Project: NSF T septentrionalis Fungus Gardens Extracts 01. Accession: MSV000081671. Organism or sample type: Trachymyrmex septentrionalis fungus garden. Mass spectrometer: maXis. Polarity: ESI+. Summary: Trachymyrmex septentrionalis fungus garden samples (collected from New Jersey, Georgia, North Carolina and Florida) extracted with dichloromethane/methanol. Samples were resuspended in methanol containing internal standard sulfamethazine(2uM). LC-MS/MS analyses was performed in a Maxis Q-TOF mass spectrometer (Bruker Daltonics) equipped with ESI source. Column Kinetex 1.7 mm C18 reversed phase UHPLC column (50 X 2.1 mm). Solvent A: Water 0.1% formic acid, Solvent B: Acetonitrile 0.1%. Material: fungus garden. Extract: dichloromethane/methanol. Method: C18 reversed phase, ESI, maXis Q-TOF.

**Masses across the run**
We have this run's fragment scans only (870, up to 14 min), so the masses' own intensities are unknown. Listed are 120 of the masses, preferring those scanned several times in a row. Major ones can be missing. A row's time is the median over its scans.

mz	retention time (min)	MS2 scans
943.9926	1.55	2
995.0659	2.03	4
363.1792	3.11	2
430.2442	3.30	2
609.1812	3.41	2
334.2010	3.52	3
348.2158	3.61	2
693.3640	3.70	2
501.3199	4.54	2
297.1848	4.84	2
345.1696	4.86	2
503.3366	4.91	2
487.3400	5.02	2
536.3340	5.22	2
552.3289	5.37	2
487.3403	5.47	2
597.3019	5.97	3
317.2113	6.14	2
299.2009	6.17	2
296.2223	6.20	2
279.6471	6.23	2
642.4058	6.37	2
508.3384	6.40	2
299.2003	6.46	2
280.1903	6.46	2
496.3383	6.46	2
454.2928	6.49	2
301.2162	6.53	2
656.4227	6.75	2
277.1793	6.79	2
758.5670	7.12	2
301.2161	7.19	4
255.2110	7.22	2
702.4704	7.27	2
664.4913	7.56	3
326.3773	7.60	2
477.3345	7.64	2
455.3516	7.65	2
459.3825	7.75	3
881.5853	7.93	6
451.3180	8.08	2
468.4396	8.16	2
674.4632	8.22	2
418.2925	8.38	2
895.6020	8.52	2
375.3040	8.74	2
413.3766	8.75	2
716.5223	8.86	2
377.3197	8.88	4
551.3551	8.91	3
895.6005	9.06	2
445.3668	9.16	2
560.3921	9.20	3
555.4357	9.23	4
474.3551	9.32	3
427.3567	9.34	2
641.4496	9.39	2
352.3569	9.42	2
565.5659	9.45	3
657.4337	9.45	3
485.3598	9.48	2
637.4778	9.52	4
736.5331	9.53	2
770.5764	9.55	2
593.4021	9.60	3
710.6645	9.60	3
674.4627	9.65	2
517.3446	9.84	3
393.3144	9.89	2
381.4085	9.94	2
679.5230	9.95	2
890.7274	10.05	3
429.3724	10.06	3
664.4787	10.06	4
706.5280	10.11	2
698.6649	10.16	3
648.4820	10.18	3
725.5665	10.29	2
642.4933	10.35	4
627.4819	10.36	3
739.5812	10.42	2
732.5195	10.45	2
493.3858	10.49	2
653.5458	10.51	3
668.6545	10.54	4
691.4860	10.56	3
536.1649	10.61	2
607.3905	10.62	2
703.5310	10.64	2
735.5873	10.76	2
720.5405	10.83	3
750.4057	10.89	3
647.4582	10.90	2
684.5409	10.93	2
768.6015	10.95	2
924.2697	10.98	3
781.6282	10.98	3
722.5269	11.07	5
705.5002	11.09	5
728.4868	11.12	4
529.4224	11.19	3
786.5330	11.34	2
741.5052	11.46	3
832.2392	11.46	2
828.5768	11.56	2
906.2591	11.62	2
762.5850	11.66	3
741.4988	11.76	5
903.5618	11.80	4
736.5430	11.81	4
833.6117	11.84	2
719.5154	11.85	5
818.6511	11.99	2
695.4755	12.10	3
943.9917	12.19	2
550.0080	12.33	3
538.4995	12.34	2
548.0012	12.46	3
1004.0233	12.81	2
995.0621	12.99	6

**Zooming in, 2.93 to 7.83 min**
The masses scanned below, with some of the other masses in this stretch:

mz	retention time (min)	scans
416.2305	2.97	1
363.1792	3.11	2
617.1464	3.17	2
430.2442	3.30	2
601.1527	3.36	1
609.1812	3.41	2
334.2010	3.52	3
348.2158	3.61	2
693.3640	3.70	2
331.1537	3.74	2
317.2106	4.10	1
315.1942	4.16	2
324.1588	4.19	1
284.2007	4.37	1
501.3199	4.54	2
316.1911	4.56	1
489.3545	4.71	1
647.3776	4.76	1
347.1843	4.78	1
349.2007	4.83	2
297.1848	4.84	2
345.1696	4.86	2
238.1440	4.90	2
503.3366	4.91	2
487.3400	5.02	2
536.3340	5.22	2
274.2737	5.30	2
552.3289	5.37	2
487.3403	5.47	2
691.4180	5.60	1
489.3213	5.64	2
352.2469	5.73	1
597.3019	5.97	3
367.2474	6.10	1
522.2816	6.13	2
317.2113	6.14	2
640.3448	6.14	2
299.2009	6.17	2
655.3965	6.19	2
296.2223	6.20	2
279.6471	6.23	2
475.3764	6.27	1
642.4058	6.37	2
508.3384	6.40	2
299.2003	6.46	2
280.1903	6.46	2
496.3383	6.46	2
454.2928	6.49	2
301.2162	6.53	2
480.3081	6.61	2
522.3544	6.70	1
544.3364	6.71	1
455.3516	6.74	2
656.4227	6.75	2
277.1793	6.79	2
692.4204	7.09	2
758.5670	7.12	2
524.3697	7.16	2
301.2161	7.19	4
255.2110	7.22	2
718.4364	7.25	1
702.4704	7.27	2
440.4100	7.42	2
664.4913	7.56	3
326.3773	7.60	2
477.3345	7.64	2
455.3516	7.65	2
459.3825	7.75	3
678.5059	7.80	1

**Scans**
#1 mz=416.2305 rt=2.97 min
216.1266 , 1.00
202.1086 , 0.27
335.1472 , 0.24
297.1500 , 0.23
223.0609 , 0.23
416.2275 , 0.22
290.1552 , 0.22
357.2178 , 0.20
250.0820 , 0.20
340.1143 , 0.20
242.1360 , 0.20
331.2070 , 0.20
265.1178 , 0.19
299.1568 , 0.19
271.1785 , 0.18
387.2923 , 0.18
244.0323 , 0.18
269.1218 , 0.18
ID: Best ion formula, uncertain: C21H30N5O4+. This scan alone may not settle the call.

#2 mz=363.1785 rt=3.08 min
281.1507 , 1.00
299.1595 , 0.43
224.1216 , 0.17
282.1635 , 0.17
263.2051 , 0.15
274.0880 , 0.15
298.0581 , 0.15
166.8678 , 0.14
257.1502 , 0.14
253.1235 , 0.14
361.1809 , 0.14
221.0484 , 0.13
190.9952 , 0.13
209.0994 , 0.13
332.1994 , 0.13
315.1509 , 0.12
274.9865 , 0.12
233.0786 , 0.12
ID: Best ion formula, uncertain: C20H27O6+. This scan alone may not settle the call. Some main peaks are unassigned, so the spectrum may be mixed.

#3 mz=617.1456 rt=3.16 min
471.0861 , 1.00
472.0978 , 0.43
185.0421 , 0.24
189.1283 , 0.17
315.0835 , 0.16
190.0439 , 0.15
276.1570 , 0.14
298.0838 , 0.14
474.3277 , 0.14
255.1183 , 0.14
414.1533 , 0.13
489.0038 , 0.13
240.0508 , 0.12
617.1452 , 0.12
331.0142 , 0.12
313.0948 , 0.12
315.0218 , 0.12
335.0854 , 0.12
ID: Ion formula C27H30NaO15+; adduct and structure open. This scan alone may not settle the call.
Peak formulas, by exact mass: 185.0421 C6H10NaO5+; 298.0838 C17H14O5+•; 315.0835 C15H16NaO6+; 414.1533 C19H26O10+•; 617.1452 C27H30NaO15+ precursor

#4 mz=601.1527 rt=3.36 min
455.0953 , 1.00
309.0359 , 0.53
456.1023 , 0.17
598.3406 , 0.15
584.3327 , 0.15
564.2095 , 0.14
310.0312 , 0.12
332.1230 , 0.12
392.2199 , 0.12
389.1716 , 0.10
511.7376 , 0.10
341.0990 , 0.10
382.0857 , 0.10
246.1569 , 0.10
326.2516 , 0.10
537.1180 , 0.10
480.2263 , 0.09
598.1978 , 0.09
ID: Ion formula C27H30NaO14+; adduct and structure open.
Peak formulas, by exact mass: 309.0359 C15H10NaO6+; 310.0312 C13H10O9+•; 332.1230 C16H21NaO6+•; 341.0990 C17H18NaO6+; 389.1716 C23H26NaO4+; 455.0953 C21H20NaO10+ (loss of C6H10O4); 456.1023 C21H21NaO10+•

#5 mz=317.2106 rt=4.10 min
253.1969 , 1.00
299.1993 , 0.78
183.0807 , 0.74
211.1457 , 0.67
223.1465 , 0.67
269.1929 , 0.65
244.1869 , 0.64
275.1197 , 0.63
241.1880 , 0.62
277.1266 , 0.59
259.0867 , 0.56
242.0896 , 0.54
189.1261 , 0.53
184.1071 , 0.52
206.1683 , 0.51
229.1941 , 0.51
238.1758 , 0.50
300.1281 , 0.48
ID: Ion formula C20H29O3+; adduct and structure open.

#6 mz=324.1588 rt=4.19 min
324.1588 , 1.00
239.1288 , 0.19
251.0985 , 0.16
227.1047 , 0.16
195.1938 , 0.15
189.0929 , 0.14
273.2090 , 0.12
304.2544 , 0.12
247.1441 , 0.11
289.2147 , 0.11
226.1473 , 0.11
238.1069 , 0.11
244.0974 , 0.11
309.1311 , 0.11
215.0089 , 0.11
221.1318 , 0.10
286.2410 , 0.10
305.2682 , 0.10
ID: Best ion formula, uncertain: C20H22NO3+. This scan alone may not settle the call.

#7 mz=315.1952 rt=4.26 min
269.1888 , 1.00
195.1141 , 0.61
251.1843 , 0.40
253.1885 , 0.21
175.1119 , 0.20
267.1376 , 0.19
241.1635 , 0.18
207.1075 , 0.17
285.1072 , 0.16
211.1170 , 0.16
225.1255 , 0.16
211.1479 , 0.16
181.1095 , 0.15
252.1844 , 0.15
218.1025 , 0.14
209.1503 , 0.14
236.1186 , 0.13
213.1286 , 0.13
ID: Likely formula C20H26O3 ([M+H]+, ion C20H27O3+). Some main peaks are unassigned, so the spectrum may be mixed.

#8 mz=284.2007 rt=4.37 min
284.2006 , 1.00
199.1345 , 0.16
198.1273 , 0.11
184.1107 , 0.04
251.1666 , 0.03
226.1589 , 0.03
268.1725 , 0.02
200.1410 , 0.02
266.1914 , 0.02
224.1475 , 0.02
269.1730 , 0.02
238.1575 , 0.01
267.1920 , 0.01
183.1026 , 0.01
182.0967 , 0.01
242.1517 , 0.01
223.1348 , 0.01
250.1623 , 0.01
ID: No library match. Ranked ion formulas (unconfirmed): C19H26NO+ 0.93. The first would be C19H25NO as [M+H]+. Assuming C19H26NO+: peaks explained: 266.1914 C19H24N+, 226.1589 C16H20N+, 198.1273 C14H16N+, 182.0967 C13H12N+. Neutral losses: H2O to 266.1914.

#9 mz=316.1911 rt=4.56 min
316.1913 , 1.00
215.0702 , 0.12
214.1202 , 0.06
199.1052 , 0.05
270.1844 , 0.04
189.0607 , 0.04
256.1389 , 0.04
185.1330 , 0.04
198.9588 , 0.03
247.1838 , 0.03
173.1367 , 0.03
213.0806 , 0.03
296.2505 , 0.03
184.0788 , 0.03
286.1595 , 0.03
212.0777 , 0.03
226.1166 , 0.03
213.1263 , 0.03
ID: Best ion formula, uncertain: C19H26NO3+.

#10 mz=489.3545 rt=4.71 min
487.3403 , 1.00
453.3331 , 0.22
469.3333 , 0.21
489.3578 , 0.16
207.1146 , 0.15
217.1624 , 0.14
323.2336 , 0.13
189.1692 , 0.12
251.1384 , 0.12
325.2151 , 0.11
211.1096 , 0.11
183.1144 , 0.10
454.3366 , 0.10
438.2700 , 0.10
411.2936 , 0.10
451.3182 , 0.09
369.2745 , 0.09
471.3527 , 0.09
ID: Best ion formula, uncertain: C30H49O5+. This scan alone may not settle the call.

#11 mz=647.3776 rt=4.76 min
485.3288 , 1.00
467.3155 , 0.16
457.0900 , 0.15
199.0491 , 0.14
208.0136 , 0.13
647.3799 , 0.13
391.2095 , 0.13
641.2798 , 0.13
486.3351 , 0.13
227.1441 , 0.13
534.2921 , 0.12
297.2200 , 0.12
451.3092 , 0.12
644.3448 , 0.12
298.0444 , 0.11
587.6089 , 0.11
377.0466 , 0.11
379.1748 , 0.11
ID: Best ion formula, uncertain: C34H56NaO10+. This scan alone may not settle the call.

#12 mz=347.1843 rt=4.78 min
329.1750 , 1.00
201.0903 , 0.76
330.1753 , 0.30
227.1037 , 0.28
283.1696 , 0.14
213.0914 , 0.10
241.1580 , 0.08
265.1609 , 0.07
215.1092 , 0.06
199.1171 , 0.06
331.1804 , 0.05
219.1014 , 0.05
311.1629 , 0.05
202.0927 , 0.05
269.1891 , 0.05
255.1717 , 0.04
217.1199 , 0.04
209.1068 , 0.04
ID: Likely formula C20H26O5 ([M+H]+, ion C20H27O5+). Likely class: Prenol lipids.
Peak formulas, by exact mass: 201.0903 C13H13O2+ (loss of C7H14O3); 213.0914 C14H13O2+ (loss of C6H14O3); 219.1014 C13H15O3+ (loss of C7H12O2); 241.1580 C17H21O+ (loss of C3H6O4); 269.1891 C19H25O+ (loss of CH2O4); 283.1696 C19H23O2+ (loss of CH2O2 + H2O); 311.1629 C20H23O3+ (loss of 2 H2O); 329.1750 C20H25O4+ (loss of H2O)

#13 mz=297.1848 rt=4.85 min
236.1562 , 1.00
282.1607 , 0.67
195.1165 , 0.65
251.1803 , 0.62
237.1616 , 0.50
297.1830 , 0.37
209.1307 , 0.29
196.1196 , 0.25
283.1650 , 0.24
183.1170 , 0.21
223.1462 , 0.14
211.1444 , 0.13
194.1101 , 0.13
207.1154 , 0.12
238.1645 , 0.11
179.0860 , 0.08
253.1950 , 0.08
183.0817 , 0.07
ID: Ion formula C20H25O2+; adduct and structure open.
Peak formulas, by exact mass: 179.0860 C14H11+ (loss of C6H14O2); 183.1170 C14H15+ (loss of C6H10O2); 195.1165 C15H15+ (loss of C5H10O2); 236.1562 C18H20+•; 251.1803 C19H23+ (loss of CH2O2); 253.1950 C19H25+ (loss of CO2); 282.1607 C19H22O2+•; 297.1830 C20H25O2+ precursor

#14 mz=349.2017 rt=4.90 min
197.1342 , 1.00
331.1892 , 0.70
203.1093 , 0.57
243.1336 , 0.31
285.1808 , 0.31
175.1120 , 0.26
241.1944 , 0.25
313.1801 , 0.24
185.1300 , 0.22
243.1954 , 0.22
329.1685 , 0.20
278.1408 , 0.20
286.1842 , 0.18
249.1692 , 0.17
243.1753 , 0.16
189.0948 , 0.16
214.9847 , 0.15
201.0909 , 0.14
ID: Best ion formula, uncertain: C20H29O5+. Some main peaks are unassigned, so the spectrum may be mixed.

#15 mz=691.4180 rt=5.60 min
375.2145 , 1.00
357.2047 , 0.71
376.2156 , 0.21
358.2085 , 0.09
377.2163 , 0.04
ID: Ion formula C40H60NaO8+; adduct and structure open.

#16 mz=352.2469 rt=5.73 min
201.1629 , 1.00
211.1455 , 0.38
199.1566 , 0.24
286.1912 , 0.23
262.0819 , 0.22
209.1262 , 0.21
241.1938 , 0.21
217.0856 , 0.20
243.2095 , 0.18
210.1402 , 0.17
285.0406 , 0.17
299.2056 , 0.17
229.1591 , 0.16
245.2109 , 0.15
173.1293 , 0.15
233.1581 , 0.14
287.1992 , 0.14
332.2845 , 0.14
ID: Best ion formula, uncertain: C20H34NO4+. Some main peaks are unassigned, so the spectrum may be mixed.

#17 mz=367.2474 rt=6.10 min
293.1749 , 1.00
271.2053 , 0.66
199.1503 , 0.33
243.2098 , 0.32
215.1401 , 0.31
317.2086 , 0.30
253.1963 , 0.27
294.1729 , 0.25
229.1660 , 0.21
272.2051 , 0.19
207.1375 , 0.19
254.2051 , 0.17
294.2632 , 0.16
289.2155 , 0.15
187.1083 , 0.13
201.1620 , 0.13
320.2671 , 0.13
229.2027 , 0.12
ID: Ion formula C21H35O5+; adduct and structure open.

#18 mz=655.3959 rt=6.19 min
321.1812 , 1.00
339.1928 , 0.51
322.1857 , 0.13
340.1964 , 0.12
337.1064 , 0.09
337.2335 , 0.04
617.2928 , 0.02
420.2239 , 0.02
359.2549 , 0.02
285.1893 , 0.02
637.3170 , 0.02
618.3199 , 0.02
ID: Best ion formula, uncertain: C40H56NaO6+.
Peak formulas, by exact mass: 321.1812 C20H26NaO2+; 337.1064 C20H17O5+; 339.1928 C20H28NaO3+

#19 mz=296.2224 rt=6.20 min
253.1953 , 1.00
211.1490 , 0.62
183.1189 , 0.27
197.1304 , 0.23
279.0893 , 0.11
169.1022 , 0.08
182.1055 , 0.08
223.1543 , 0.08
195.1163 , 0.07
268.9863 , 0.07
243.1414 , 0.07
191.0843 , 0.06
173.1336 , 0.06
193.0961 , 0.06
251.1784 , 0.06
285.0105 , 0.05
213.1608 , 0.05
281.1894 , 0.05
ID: Best ion formula, uncertain: C17H30NO3+. Some main peaks are unassigned, so the spectrum may be mixed.

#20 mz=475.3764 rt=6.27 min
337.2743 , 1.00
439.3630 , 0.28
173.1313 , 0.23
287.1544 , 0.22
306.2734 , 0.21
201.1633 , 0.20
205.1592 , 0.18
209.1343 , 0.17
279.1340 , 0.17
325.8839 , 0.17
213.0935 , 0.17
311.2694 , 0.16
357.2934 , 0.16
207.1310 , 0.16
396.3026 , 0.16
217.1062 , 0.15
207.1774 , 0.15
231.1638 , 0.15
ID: Best ion formula, uncertain: C30H51O4+. Some main peaks are unassigned, so the spectrum may be mixed.

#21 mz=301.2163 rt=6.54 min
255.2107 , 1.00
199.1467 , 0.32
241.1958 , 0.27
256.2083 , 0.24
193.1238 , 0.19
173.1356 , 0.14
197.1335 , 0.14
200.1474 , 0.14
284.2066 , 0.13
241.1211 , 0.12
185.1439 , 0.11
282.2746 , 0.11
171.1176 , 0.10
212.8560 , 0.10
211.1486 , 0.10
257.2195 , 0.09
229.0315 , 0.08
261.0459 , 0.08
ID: Ion formula C20H29O2+; adduct and structure open.

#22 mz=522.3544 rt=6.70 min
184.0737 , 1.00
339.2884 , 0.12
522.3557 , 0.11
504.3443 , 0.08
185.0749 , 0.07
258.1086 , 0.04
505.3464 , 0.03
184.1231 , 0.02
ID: Ion formula C26H53NO7P+; adduct and structure open. Likely class: Glycerophospholipids.
Peak formulas, by exact mass: 184.0737 C5H15NO4P+; 339.2884 C21H39O3+ (loss of C5H14NO4P); 504.3443 C26H51NO6P+ (loss of H2O); 522.3557 C26H53NO7P+ precursor

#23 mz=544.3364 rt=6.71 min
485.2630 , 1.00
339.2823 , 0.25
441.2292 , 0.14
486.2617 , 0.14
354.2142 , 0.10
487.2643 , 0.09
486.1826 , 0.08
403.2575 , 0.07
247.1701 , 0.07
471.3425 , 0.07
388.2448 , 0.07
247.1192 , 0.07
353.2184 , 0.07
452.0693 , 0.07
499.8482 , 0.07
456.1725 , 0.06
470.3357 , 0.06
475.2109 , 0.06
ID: Tentatively the lipid LPC 18:1 (C26H52NO7P, [M+Na]+).
Peak formulas, by exact mass: 247.1701 C16H23O2+; 388.2448 C16H39NO7P+ (loss of C10H13Na); 403.2575 C19H41NaO5P+ (loss of C7H11NO2); 470.3357 C24H50NNaO4P+ (loss of C2H2O3); 485.2630 C23H43NaO7P+ (loss of C3H9N)

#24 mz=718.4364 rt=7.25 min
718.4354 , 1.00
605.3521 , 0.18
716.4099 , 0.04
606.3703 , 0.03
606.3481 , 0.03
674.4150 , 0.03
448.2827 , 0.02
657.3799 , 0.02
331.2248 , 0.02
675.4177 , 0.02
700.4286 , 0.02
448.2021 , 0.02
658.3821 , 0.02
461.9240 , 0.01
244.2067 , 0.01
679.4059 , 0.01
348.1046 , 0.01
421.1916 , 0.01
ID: Best ion formula, uncertain: C37H60N5O9+. This scan alone may not settle the call.
Ranked candidates for C37H59N5O9 [M+H]+: CCCCCCCC1CC(O)=NC(CC(C)C)C(O)=NC(CO)C(O)=NC(C(C)O)C(O)=NC(Cc2ccccc2)C(O)=NC(C(C)C)C(=O)O1, p=0.24; something else, p=0.76
Peak formulas, by exact mass: 244.2067 C17H26N+; 331.2248 C19H29N3O2+•; 348.1046 C12H18N3O9+; 421.1916 C16H29N4O9+; 448.2021 C17H30N5O9+; 605.3521 C31H49N4O8+ (loss of C6H11NO); 606.3481 C30H48N5O8+ (loss of C7H12O); 658.3821 C34H52N5O8+ (loss of C3H8O); 674.4150 C35H56N5O8+ (loss of C2H4O); 700.4286 C37H58N5O8+ (loss of H2O); 718.4354 C37H60N5O9+ precursor

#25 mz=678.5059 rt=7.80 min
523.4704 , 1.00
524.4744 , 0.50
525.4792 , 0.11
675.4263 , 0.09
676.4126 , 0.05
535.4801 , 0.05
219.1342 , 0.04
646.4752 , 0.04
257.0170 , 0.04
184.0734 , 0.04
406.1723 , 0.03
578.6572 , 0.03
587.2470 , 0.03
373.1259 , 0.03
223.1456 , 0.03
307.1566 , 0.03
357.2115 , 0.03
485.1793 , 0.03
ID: Best ion formula, uncertain: C36H73NO8P+. This scan alone may not settle the call.
Peak formulas, by exact mass: 523.4704 C33H63O4+ (loss of C3H10NO4P)

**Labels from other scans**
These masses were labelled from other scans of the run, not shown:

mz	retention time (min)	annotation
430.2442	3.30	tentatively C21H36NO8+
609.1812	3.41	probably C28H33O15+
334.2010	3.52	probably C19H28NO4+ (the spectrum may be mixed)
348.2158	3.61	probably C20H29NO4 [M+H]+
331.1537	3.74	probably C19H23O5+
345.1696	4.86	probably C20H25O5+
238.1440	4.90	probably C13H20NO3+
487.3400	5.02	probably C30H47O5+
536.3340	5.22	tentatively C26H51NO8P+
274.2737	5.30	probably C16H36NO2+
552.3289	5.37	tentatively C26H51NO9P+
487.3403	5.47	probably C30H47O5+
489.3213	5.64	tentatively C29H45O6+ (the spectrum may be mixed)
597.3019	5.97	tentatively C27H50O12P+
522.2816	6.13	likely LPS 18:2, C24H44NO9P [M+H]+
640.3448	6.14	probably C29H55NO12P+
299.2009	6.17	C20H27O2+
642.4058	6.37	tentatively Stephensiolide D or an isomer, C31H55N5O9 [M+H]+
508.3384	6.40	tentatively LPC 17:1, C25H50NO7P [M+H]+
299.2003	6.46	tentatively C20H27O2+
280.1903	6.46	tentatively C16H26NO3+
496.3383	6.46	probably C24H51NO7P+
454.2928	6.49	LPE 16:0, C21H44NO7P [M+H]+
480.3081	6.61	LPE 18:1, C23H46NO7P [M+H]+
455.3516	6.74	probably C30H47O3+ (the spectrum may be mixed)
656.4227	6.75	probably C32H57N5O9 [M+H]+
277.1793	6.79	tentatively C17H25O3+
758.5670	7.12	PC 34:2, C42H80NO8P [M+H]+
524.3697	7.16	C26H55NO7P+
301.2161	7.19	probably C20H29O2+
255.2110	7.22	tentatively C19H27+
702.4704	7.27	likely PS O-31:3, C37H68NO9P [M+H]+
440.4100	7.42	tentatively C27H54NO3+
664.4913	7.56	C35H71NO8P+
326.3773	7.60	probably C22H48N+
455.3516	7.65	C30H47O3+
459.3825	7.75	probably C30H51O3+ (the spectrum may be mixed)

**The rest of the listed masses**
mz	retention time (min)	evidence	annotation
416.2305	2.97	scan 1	tentatively C21H30N5O4+
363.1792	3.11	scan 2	tentatively C20H27O6+ (the spectrum may be mixed)
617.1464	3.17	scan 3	probably C27H30NaO15+
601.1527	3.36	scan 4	C27H30NaO14+
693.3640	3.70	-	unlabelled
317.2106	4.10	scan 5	probably C20H29O3+
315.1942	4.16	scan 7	probably C20H26O3 [M+H]+ (the spectrum may be mixed)
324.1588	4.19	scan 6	tentatively C20H22NO3+
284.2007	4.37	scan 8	unlabelled
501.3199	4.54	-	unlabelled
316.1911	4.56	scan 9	tentatively C19H26NO3+
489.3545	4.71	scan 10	tentatively C30H49O5+
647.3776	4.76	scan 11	tentatively C34H56NaO10+
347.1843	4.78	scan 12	probably C20H26O5 [M+H]+
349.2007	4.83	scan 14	tentatively C20H29O5+ (the spectrum may be mixed)
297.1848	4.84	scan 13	C20H25O2+
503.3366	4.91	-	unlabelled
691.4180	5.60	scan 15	C40H60NaO8+
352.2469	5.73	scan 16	tentatively C20H34NO4+ (the spectrum may be mixed)
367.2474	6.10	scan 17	probably C21H35O5+
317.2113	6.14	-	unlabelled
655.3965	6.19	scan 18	tentatively C40H56NaO6+
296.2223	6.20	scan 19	tentatively C17H30NO3+ (the spectrum may be mixed)
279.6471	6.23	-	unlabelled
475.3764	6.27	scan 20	tentatively C30H51O4+ (the spectrum may be mixed)
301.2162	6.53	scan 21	probably C20H29O2+
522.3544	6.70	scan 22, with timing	probably [M+H]+ of the molecule that gives 544.3364 (tentatively LPC 18:1)
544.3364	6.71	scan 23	tentatively LPC 18:1, C26H52NO7P [M+Na]+
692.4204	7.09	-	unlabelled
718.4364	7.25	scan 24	tentatively C37H60N5O9+
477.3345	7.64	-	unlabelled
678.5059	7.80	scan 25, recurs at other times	tentatively C36H73NO8P+ (perhaps background, or a peak's tail)

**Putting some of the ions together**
- At 6.71 min, 2 masses probably come from one molecule, tentatively LPC 18:1 (C26H52NO7P): 544.3364 [M+Na]+ and 522.3544 [M+H]+.